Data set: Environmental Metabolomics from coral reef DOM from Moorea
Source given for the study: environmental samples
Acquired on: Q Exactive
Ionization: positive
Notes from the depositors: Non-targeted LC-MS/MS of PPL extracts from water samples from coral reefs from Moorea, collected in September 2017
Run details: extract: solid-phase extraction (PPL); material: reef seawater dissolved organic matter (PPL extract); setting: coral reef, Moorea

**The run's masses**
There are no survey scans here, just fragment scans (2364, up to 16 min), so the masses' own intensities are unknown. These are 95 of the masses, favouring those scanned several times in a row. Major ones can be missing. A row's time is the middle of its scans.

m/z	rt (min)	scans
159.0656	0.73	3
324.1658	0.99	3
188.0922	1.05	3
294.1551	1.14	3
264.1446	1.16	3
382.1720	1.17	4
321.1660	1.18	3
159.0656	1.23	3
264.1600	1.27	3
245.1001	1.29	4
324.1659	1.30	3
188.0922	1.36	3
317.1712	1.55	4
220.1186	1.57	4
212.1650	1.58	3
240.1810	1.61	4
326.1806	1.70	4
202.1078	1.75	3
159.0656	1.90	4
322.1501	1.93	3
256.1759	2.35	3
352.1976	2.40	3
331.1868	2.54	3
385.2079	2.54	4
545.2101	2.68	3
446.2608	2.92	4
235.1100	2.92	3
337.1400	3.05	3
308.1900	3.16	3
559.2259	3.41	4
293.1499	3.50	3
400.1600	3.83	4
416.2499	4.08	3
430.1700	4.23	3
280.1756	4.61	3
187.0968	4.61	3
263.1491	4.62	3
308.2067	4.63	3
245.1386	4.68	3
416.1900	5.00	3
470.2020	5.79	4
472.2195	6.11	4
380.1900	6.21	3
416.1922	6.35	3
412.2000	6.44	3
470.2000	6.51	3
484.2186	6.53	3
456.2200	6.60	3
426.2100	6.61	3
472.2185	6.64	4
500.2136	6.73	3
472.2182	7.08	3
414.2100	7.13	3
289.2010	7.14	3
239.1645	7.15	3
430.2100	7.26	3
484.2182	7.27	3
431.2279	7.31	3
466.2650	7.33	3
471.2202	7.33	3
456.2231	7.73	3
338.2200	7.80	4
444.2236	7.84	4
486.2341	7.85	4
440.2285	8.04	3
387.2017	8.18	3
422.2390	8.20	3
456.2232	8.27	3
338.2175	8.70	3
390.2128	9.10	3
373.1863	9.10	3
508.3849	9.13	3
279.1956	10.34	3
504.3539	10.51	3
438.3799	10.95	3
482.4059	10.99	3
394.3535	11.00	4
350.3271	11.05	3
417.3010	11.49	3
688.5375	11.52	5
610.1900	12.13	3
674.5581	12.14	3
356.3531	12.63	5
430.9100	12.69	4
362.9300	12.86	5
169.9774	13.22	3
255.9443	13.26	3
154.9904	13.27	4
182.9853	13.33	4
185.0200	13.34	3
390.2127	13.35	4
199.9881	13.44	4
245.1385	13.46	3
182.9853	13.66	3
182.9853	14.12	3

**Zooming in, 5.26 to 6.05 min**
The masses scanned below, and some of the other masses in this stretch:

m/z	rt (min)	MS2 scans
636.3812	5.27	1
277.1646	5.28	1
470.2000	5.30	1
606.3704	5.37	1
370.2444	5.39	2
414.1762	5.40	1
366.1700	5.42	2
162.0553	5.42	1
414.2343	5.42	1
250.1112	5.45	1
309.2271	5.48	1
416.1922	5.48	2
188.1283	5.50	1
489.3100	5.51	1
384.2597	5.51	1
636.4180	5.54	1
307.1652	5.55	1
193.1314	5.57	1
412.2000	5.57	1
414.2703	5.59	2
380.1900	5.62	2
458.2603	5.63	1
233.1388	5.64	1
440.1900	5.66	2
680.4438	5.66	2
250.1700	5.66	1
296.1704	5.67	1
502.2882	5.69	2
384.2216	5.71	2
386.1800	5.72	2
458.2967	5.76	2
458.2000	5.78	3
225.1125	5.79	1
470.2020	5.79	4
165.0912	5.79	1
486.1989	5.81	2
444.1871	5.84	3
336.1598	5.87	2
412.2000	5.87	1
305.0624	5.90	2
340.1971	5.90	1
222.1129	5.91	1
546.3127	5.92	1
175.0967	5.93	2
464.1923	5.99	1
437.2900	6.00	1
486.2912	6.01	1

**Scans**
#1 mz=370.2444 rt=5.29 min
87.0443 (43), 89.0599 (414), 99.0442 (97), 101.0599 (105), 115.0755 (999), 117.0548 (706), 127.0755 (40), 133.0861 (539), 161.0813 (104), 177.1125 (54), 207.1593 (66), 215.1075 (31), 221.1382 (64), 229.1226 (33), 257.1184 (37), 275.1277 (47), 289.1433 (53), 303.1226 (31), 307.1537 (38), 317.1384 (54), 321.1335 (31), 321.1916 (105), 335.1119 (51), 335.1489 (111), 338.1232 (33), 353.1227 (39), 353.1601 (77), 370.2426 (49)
Ion C16H36NO8+, likely [M+NH4]+ of C16H32O8; structure open. Estimated probability 0.96.
Peak formulas, by exact mass: 370.2426: precursor; 321.1916: C15H29O7+; 221.1382: C10H21O5+; 207.1593: C10H23O4+; 177.1125: C8H17O4+; 161.0813: C7H13O4+; 133.0861: C6H13O3+; 127.0755: C7H11O2+; 117.0548: C5H9O3+; 115.0755: C6H11O2+; 101.0599: C5H9O2+; 99.0442: C5H7O2+; 89.0599: C4H9O2+; 87.0443: C4H7O2+

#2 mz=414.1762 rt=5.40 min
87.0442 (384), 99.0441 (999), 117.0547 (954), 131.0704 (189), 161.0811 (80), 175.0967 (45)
Ion C19H28NO9+, likely [M+NH4]+ of C19H24O9; structure open. A better scan would help confirm this. Estimated probability 0.83.
Peak formulas, by exact mass: 175.0967: C8H15O4+; 161.0811: C7H13O4+; 131.0704: C6H11O3+; 117.0547: C5H9O3+; 99.0441: C5H7O2+; 87.0442: C4H7O2+

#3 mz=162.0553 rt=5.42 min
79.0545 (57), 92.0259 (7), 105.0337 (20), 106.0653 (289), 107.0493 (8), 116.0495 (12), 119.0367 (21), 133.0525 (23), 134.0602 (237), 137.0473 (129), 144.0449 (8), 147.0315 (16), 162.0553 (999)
The ion is C9H8NO2+. Estimated probability 1.00.
Peak formulas, by exact mass: 162.0553: precursor; 137.0473: C7H7NO2+•; 134.0602: C8H8NO+ loss of CO; 116.0495: C8H6N+ loss of CH2O2; 106.0653: C7H8N+ loss of C2O2; 105.0337: C7H5O+ loss of C2H3NO; 79.0545: C6H7+ loss of C3HNO2
Candidates for C9H7NO2 [M+H]+, with the chance of each: 1-Methylisatin, CN1C(=O)C(=O)c2ccccc21, p=41%; Cn1c2occc2c2ccoc21, p=3%; not listed, p=56%

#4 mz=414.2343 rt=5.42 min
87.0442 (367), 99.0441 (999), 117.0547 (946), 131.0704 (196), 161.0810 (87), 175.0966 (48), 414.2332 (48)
Ion C17H36NO10+, likely [M+NH4]+ of C17H32O10; structure open. Estimated probability 0.98. Class: Carboxylic acids and derivatives.
Peak formulas, by exact mass: 414.2332: precursor; 175.0966: C8H15O4+; 161.0810: C7H13O4+; 131.0704: C6H11O3+; 117.0547: C5H9O3+; 99.0441: C5H7O2+; 87.0442: C4H7O2+
Candidates for C17H32O10 [M+NH4]+, with the chance of each: COC(=O)CCOCCOCCOCCOCCOCCOCCC(=O)O, p=22%; COC(=O)CCOCCOCCOCCOCCOCCOCC(=O)OC, p=10%; not listed, p=68%

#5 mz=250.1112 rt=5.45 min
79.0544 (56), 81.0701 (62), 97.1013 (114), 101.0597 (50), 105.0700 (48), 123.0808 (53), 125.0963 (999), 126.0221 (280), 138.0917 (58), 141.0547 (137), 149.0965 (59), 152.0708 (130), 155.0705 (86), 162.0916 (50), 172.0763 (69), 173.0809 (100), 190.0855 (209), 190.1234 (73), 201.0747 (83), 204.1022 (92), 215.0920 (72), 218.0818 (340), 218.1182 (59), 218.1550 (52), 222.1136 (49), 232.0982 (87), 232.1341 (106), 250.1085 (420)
Ion C10H20NO4S+, likely [M+H]+ of C10H19NO4S; structure open. Estimated probability 0.79.
Peak formulas, by exact mass: 250.1085: precursor; 173.0809: C8H13O4+ loss of C2H7NS; 162.0916: C10H12NO+; 155.0705: C8H11O3+; 152.0708: C8H10NO2+; 149.0965: C10H13O+; 141.0547: C7H9O3+; 138.0917: C8H12NO+; 126.0221: C2H8NO3S+; 125.0963: C8H13O+; 123.0808: C8H11O+; 105.0700: C8H9+; 101.0597: C5H9O2+; 97.1013: C7H13+; 81.0701: C6H9+; 79.0544: C6H7+
Candidates for C10H19NO4S [M+H]+, with the chance of each: O=C(CCC1CCCC1)NCCS(=O)(=O)O (in silico), p=5%; O=C(CC1CCCCC1)NCCS(=O)(=O)O (in silico), p=3%; not listed, p=92%

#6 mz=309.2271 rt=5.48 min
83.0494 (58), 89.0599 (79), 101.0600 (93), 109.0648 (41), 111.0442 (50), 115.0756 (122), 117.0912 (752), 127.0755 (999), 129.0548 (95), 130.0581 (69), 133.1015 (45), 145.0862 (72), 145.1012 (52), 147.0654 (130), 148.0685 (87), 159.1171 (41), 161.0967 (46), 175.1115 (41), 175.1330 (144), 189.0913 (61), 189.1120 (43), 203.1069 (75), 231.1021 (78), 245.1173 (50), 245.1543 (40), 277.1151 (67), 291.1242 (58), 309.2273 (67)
Tentative composition C15H33O6+. A better scan would help confirm this. Estimated probability 0.68.
Peak formulas, by exact mass: 309.2273: precursor; 175.1330: C9H19O3+; 161.0967: C11H13O+; 159.1171: C12H15+; 147.0654: C6H11O4+; 145.1012: C11H13+; 145.0862: C7H13O3+; 133.1015: C10H13+; 129.0548: C6H9O3+; 127.0755: C7H11O2+; 117.0912: C6H13O2+; 115.0756: C6H11O2+; 111.0442: C6H7O2+; 109.0648: C7H9O+; 101.0600: C5H9O2+; 89.0599: C4H9O2+; 83.0494: C5H7O+
Candidates for C15H32O6 [M+H]+, with the chance of each: PPG (5), CC(O)COC(C)COC(C)COC(C)COC(C)CO, p=19%; CC(O)COC(C)COCC(C)OCC(C)OCC(C)O, p=4%; not listed, p=77%

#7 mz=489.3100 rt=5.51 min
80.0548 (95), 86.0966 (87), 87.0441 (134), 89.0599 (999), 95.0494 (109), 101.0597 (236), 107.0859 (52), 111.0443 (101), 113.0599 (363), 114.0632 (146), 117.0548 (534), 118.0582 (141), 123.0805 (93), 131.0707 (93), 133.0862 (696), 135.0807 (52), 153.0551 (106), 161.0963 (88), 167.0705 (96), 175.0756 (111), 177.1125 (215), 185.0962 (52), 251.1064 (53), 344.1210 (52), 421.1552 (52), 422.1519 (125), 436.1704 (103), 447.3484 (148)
Tentative composition C21H46NO11+. What was isolated is the M+1 isotope of that ion. Estimated probability 0.50.

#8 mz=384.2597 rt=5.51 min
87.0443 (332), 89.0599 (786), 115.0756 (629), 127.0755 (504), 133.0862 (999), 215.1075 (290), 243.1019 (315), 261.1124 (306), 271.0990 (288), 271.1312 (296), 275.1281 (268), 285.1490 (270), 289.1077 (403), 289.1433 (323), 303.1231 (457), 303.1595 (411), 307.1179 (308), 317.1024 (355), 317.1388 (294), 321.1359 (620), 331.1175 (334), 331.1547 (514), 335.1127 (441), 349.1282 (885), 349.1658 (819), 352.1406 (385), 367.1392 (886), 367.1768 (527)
Ion C17H38NO8+, likely [M+NH4]+ of C17H34O8; structure open. Some main peaks are unassigned, so the spectrum may be mixed.

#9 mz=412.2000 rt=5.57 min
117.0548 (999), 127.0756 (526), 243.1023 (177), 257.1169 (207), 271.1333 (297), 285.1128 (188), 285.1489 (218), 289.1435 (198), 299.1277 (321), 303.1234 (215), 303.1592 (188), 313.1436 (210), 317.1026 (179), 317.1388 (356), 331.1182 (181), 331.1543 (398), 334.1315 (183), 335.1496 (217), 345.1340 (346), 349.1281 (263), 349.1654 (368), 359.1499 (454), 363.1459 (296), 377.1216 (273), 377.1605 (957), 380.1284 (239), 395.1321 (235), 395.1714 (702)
Small ions: 127.0756 C7H11O2+, 117.0548 C5H9O3+.

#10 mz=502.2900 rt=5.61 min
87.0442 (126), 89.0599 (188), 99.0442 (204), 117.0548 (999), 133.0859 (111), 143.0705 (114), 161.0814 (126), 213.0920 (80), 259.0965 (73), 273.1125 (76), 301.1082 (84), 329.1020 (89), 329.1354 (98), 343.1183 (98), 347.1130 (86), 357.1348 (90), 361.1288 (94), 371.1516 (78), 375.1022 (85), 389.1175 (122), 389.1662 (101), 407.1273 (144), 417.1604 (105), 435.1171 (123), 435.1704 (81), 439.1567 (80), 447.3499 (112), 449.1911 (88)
Small ions: 161.0814 C7H13O4+, 143.0705 C7H11O3+, 133.0859 C6H13O3+, 117.0548 C5H9O3+, 99.0442 C5H7O2+, 89.0599 C4H9O2+, 87.0442 C4H7O2+.

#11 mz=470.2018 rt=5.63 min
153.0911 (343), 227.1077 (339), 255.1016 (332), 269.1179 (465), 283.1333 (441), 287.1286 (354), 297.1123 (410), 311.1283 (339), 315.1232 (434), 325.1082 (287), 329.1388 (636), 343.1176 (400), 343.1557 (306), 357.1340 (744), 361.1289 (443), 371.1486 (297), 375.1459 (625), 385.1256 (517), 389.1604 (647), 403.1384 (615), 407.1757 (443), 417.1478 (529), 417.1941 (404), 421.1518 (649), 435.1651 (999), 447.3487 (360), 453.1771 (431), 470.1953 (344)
Ion C22H32NO10+, likely [M+NH4]+ of C22H28O10; structure open. Estimated probability 0.89.
Peak formulas, by exact mass: 453.1771: C22H29O10+ loss of NH3; 435.1651: C22H27O9+ loss of H2O + NH3; 403.1384: C21H23O8+; 389.1604: C21H25O7+; 371.1486: C21H23O6+; 361.1289: C19H21O7+; 357.1340: C20H21O6+; 343.1557: C20H23O5+; 343.1176: C19H19O6+; 329.1388: C19H21O5+; 325.1082: C19H17O5+; 311.1283: C19H19O4+; 287.1286: C17H19O4+; 255.1016: C16H15O3+; 227.1077: C15H15O2+; 153.0911: C9H13O2+

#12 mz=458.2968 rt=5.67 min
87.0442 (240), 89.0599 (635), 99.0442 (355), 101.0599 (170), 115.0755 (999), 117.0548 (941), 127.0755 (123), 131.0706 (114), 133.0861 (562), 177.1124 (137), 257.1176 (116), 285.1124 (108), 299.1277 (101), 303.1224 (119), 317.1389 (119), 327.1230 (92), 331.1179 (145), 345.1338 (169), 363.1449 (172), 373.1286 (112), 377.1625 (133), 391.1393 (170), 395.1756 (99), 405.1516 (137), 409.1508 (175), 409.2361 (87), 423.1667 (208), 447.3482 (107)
Ion C20H44NO10+, likely [M+NH4]+ of C20H40O10; structure open. Estimated probability 0.87.
Peak formulas, by exact mass: 177.1124: C8H17O4+; 133.0861: C6H13O3+; 131.0706: C6H11O3+; 127.0755: C7H11O2+; 117.0548: C5H9O3+; 115.0755: C6H11O2+; 101.0599: C5H9O2+; 99.0442: C5H7O2+; 89.0599: C4H9O2+; 87.0442: C4H7O2+

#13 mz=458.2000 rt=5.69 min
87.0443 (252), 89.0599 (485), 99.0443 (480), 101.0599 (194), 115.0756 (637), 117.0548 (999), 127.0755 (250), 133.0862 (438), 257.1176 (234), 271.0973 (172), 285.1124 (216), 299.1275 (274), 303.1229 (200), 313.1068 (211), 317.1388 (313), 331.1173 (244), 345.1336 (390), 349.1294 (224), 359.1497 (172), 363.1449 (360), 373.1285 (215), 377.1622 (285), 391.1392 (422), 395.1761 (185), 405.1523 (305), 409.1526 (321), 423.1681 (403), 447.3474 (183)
Small ions: 133.0862 C6H13O3+, 127.0755 C7H11O2+, 117.0548 C5H9O3+, 115.0756 C6H11O2+, 101.0599 C5H9O2+, 99.0443 C5H7O2+, 89.0599 C4H9O2+, 87.0443 C4H7O2+. Candidate ion formulas, none certain: C19H33NNaO10+ 0.18.

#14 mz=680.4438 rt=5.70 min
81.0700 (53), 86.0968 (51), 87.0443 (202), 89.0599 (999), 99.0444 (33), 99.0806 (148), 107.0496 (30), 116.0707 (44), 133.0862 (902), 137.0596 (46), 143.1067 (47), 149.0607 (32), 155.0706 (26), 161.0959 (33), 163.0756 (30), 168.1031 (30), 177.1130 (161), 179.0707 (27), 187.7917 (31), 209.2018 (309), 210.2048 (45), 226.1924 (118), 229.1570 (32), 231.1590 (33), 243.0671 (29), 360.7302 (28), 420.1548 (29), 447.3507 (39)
Ion C30H66NO15+, likely [M+NH4]+ of C30H62O15; structure open. Estimated probability 0.82. Class: Organooxygen compounds.
Peak formulas, by exact mass: 177.1130: C8H17O4+; 143.1067: C8H15O2+; 137.0596: C8H9O2+; 133.0862: C6H13O3+; 99.0806: C6H11O+; 89.0599: C4H9O2+; 87.0443: C4H7O2+; 81.0700: C6H9+
Candidates for C30H62O15 [M+NH4]+, with the chance of each: OCCOCCOCCOCCOCCOCCOCCCCOCCOCCOCCOCCOCCOCCOCCO, p=18%; CCC(COCCOCCOCCOCCO)(COCCOCCOCCOCCO)COCCOCCOCCOCCO (in silico), p=4%; not listed, p=78%

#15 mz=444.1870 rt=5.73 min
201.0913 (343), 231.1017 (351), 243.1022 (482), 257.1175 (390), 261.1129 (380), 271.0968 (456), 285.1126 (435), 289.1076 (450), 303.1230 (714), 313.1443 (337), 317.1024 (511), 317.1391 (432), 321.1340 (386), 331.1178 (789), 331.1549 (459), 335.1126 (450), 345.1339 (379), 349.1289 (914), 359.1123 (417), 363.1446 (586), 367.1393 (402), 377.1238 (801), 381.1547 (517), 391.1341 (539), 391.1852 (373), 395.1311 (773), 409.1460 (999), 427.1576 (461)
The ion is C20H30NO10+. Estimated probability 1.00.
Peak formulas, by exact mass: 391.1852: C17H29NO9+•; 381.1547: C19H25O8+ loss of CH5NO2; 377.1238: C19H21O8+; 367.1393: C18H23O8+ loss of C2H7NO2; 363.1446: C19H23O7+; 359.1123: C19H19O7+; 349.1289: C18H21O7+; 345.1339: C19H21O6+; 335.1126: C17H19O7+; 331.1549: C19H23O5+; 331.1178: C18H19O6+; 321.1340: C17H21O6+; 317.1391: C18H21O5+; 317.1024: C17H17O6+; 313.1443: C19H21O4+; 303.1230: C17H19O5+; 285.1126: C17H17O4+; 261.1129: C15H17O4+; 243.1022: C15H15O3+; 231.1017: C14H15O3+; 201.0913: C13H13O2+

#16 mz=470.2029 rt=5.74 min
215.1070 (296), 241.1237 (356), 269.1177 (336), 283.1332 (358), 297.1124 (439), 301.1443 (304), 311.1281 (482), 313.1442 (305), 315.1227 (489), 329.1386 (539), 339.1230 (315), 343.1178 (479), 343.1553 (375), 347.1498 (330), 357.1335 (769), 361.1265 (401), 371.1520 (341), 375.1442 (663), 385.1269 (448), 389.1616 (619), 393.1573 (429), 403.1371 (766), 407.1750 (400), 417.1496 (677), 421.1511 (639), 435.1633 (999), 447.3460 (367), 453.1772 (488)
Ion C22H32NO10+, likely [M+NH4]+ of C22H28O10; structure open. Estimated probability 0.97.
Peak formulas, by exact mass: 453.1772: C22H29O10+ loss of NH3; 421.1511: C21H25O9+; 375.1442: C20H23O7+; 357.1335: C20H21O6+; 347.1498: C19H23O6+; 343.1553: C20H23O5+; 343.1178: C19H19O6+; 339.1230: C20H19O5+; 329.1386: C19H21O5+; 313.1442: C19H21O4+; 311.1281: C19H19O4+; 301.1443: C18H21O4+; 241.1237: C16H17O2+; 215.1070: C14H15O2+

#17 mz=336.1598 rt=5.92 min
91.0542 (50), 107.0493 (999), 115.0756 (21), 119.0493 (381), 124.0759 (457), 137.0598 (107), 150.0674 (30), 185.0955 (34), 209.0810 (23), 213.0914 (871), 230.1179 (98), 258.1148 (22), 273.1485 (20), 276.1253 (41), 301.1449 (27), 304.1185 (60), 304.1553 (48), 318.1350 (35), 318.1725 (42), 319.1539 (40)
The ion is C21H22NO3+. Estimated probability 1.00.
Peak formulas, by exact mass: 230.1179: C14H16NO2+; 213.0914: C14H13O2+; 137.0598: C8H9O2+; 124.0759: C7H10NO+; 119.0493: C8H7O+; 107.0493: C7H7O+; 91.0542: C7H7+

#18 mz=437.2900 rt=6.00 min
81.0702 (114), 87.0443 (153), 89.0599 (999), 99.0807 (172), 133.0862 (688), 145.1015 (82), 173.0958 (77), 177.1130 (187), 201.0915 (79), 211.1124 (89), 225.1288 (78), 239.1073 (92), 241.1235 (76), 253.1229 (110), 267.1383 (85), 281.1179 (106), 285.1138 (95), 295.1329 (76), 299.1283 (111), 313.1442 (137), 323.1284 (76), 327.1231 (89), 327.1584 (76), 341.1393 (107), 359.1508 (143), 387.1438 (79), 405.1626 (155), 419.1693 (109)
Tentative composition C25H41O6+. Estimated probability 0.66.
Peak formulas, by exact mass: 239.1073: C16H15O2+; 225.1288: C16H17O+; 211.1124: C15H15O+; 201.0915: C13H13O2+; 173.0958: C12H13O+; 145.1015: C11H13+; 99.0807: C6H11O+; 87.0443: C4H7O2+; 81.0702: C6H9+

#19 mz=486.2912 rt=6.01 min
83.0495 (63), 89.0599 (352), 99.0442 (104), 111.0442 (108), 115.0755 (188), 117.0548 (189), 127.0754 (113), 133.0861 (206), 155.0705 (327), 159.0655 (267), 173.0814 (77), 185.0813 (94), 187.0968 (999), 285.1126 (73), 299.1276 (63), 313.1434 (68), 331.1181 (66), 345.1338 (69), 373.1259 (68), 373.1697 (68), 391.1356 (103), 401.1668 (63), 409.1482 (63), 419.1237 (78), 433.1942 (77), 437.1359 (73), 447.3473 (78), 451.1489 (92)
Ion C21H44NO11+, likely [M+NH4]+ of C21H40O11; structure open. Estimated probability 0.90.
Peak formulas, by exact mass: 187.0968: C9H15O4+; 185.0813: C9H13O4+; 173.0814: C8H13O4+; 159.0655: C7H11O4+; 155.0705: C8H11O3+; 133.0861: C6H13O3+; 127.0754: C7H11O2+; 117.0548: C5H9O3+; 115.0755: C6H11O2+; 111.0442: C6H7O2+; 99.0442: C5H7O2+; 89.0599: C4H9O2+; 83.0495: C5H7O+
Candidates for C21H40O11 [M+NH4]+, with the chance of each: COC(=O)CCCCC(=O)OCCOCCOCCOCCOCCOCCOCCO (in silico), p=10%; not listed, p=90%

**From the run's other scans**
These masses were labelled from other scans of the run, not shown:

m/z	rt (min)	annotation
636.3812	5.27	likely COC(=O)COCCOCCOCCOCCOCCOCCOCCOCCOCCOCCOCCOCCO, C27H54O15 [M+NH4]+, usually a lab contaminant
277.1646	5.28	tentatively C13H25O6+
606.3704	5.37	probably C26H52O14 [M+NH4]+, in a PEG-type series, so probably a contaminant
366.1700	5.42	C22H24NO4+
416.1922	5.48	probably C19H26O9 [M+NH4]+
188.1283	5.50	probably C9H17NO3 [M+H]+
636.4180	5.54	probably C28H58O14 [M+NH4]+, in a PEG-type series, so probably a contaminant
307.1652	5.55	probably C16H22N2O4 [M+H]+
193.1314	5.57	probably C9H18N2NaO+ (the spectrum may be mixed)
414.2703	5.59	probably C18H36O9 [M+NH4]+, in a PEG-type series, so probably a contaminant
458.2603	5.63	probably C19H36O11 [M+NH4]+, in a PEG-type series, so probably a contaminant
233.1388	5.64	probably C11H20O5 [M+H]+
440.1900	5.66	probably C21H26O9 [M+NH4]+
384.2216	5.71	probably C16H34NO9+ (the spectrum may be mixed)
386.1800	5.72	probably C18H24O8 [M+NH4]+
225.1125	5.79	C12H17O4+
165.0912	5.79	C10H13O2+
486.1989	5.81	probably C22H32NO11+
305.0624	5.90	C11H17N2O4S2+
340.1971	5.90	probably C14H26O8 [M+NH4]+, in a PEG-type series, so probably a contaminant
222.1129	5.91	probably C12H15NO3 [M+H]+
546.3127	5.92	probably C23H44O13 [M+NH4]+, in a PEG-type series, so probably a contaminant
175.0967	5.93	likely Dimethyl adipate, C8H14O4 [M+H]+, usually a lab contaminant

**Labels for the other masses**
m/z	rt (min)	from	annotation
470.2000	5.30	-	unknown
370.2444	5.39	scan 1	probably C16H32O8 [M+NH4]+, in a PEG-type series, so probably a contaminant
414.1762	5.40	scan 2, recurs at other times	probably C19H24O9 [M+NH4]+ (perhaps background, or a peak's tail)
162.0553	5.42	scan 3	C9H8NO2+
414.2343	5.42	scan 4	probably C17H32O10 [M+NH4]+, in a PEG-type series, so probably a contaminant
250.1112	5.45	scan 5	probably C10H19NO4S [M+H]+
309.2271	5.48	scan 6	tentatively C15H33O6+
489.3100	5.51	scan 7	perhaps an isotope peak of C21H46NO11+
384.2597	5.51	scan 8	probably C17H34O8 [M+NH4]+ (the spectrum may be mixed)
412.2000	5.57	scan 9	unknown
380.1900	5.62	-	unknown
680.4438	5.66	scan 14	probably C30H62O15 [M+NH4]+, in a PEG-type series, so probably a contaminant
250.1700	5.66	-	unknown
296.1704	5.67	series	probably an ethoxylated polymer, one of a series 44.026 Da apart in neutral mass
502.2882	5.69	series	probably an ethoxylated polymer, one of a series 44.026 Da apart in neutral mass
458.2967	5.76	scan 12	probably C20H40O10 [M+NH4]+, in a PEG-type series, so probably a contaminant
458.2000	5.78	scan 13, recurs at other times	unknown (perhaps background, or a peak's tail)
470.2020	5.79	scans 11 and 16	probably C22H28O10 [M+NH4]+
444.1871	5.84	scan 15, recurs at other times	C20H30NO10+ (perhaps background, or a peak's tail)
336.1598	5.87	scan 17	C21H22NO3+
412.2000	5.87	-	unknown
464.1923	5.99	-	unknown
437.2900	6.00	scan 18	tentatively C25H41O6+
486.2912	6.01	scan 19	probably C21H40O11 [M+NH4]+, in a PEG-type series, so probably a contaminant